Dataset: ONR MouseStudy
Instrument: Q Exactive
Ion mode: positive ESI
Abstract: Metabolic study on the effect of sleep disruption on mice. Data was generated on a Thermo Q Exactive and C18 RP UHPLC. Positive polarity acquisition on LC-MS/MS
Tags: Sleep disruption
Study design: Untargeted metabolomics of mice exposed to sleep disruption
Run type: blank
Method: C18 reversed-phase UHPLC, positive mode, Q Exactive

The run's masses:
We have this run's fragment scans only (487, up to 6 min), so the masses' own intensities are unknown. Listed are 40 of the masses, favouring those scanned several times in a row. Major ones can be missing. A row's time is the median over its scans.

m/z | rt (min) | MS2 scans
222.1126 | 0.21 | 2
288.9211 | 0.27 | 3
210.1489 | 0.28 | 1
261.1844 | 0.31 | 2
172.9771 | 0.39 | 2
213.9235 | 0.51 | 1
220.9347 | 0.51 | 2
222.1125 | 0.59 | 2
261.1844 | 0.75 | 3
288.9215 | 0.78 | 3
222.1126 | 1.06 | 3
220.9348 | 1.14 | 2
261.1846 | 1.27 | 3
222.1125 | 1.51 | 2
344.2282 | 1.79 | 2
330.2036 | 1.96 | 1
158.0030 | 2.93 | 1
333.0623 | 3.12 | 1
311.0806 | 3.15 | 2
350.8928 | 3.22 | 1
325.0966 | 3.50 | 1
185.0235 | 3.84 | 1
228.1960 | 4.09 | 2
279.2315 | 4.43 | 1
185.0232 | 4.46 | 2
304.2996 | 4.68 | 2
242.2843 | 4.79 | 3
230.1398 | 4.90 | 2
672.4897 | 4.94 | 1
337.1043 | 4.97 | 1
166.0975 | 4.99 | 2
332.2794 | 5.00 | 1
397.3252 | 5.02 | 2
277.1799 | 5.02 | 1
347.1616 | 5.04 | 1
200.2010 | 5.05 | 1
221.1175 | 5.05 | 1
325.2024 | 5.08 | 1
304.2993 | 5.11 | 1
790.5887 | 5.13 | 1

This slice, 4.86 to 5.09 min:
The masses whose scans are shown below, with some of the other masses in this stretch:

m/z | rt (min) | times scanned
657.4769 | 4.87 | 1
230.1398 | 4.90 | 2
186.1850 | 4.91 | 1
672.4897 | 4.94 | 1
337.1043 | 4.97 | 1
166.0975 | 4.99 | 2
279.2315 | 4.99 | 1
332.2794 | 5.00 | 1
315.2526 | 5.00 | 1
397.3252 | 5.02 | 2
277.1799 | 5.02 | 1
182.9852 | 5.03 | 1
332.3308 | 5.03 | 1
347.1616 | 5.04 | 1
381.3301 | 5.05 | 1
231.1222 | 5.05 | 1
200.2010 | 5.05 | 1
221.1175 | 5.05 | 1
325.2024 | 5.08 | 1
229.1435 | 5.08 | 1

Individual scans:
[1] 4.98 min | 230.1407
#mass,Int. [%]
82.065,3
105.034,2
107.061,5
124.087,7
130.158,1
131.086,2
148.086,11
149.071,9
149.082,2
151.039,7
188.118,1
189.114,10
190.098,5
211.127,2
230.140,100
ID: Ion formula probably C12H16N5+. (p = 0.66).
Peak assignments: 82.065 C5H8N+ (C7H8N4 lost); 107.061 C6H7N2+ (C6H9N3 lost); 124.087 C6H10N3+ (C6H6N2 lost); 148.086 C8H10N3+ (C4H6N2 lost); 149.082 C7H9N4+ (C5H7N lost); 188.118 C11H14N3+ (CH2N2 lost); 189.114 C10H13N4+ (C2H3N lost); 230.140 C12H16N5+ precursor

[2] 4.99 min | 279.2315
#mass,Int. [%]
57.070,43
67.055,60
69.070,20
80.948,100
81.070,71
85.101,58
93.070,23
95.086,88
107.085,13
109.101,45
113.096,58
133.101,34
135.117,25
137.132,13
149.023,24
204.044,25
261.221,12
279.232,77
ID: Ion formula probably C18H31O2+. May be an in-source fragment. (p = 0.86).
Peak assignments: 57.070 C4H9+; 67.055 C5H7+; 69.070 C5H9+; 81.070 C6H9+ (C12H22O2 lost); 85.101 C6H13+ (C12H18O2 lost); 93.070 C7H9+ (C11H22O2 lost); 95.086 C7H11+ (C11H20O2 lost); 107.085 C8H11+ (C10H20O2 lost); 109.101 C8H13+ (C10H18O2 lost); 113.096 C7H13O+ (C11H18O lost); 133.101 C10H13+ (C8H18O2 lost); 135.117 C10H15+ (C8H16O2 lost); 137.132 C10H17+ (C8H14O2 lost); 261.221 C18H29O+ (H2O lost); 279.232 C18H31O2+ precursor

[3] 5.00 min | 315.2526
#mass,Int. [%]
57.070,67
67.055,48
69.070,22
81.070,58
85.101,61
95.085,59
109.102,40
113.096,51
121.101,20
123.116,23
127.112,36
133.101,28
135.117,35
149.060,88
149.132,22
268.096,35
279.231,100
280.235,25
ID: Tentatively the lipid FA 18:1;O2 (C18H34O4, [M+H]+). (p = 0.54).
Peak assignments: 57.070 C4H9+; 67.055 C5H7+; 69.070 C5H9+; 81.070 C6H9+; 85.101 C6H13+; 95.085 C7H11+; 109.102 C8H13+; 113.096 C7H13O+; 121.101 C9H13+; 123.116 C9H15+ (C9H20O4 lost); 127.112 C8H15O+ (C10H20O3 lost); 133.101 C10H13+; 135.117 C10H15+; 149.132 C11H17+; 279.231 C18H31O2+ (2 H2O lost)

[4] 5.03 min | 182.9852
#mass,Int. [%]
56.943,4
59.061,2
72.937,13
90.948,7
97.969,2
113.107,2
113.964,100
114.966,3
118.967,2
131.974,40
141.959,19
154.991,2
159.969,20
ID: Likely inorganic or metal-containing ion. (p = 0.80)

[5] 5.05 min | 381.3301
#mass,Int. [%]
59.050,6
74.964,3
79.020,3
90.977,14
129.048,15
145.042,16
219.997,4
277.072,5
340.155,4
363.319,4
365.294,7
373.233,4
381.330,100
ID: Precursor loses H2O to 363.319. No confident formula. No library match.

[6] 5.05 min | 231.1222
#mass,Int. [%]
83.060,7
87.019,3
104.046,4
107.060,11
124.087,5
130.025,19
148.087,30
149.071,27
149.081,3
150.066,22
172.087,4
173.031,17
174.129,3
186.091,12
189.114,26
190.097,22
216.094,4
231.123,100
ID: Ion formula probably C12H15N4O+. A better scan would help confirm this. (p = 0.87).
Peak assignments: 83.060 C4H7N2+ (C8H8N2O lost); 107.060 C6H7N2+ (C6H8N2O lost); 124.087 C6H10N3+ (C6H5NO lost); 148.087 C8H10N3+ (C4H5NO lost); 149.071 C8H9N2O+ (C4H6N2 lost); 150.066 C7H8N3O+ (C5H7N lost); 172.087 C10H10N3+ (C2H5NO lost); 189.114 C10H13N4+ (C2H2O lost); 190.097 C10H12N3O+ (C2H3N lost); 231.123 C12H15N4O+ precursor

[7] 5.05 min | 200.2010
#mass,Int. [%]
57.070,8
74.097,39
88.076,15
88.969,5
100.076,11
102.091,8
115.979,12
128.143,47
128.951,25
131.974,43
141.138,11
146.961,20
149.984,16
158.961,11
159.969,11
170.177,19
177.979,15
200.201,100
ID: C12H26NO+; most likely C12H25NO as [M+H]+. No structure assigned.

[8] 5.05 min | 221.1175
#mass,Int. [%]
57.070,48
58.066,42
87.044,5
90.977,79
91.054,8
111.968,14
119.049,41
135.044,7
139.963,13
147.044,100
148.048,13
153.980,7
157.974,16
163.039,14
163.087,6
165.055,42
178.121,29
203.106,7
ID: C13H17O3+; most likely C13H16O3 as [M+H]+. No structure assigned. (p = 0.89). Likely class: Cinnamic acids and derivatives.
Structure candidates for C13H16O3 [M+H]+, most likely first: 3-(4-butoxyphenyl)prop-2-enoic acid, CCCCOc1ccc(C=CC(=O)O)cc1 (0.09); 3-[4-(2-methylpropoxy)phenyl]prop-2-enoic acid, CC(C)COc1ccc(C=CC(=O)O)cc1 (0.07); 3-(3-tert-butyl-4-hydroxyphenyl)prop-2-enoic acid, CC(C)(C)c1cc(C=CC(=O)O)ccc1O (0.03); none of these (0.81)
Peak assignments: 57.070 C4H9+ (C9H8O3 lost); 87.044 C4H7O2+ (C9H10O lost); 91.054 C7H7+ (C6H10O3 lost); 119.049 C8H7O+ (C5H10O2 lost); 135.044 C8H7O2+ (C5H10O lost); 147.044 C9H7O2+ (C4H10O lost); 163.039 C9H7O3+ (C4H10 lost); 165.055 C9H9O3+ (C4H8 lost); 203.106 C13H15O2+ (H2O lost)

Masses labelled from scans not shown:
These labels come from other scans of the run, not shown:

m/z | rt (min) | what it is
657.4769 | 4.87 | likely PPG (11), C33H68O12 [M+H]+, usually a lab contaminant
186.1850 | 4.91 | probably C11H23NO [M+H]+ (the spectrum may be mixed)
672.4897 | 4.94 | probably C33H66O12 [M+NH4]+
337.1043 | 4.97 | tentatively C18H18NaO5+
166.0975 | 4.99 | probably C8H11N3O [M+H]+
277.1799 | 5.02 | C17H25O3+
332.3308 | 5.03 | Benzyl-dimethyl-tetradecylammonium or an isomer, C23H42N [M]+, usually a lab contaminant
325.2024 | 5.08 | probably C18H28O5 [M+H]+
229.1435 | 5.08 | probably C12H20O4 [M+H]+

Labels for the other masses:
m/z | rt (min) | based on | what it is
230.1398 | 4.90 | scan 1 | tentatively C12H16N5+
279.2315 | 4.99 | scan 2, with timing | probably [M+H-2H2O]+ of the molecule that gives 315.2526 (tentatively FA 18:1;O2)
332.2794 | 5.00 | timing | probably [M+NH4]+ of the molecule that gives 315.2526 (tentatively FA 18:1;O2)
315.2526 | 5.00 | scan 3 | tentatively FA 18:1;O2, C18H34O4 [M+H]+
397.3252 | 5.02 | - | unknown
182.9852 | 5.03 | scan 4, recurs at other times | probably an inorganic or metal-containing ion (perhaps background, or a peak's tail)
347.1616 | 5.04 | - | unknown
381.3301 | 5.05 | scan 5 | unknown
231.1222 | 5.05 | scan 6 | tentatively C12H15N4O+
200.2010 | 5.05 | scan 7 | probably C12H25NO [M+H]+
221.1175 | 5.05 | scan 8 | probably C13H16O3 [M+H]+

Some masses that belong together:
- At 5.00 min, 3 masses probably come from one molecule, tentatively FA 18:1;O2 (C18H34O4): 315.2526 [M+H]+, 332.2794 [M+NH4]+ and 279.2315 [M+H-2H2O]+.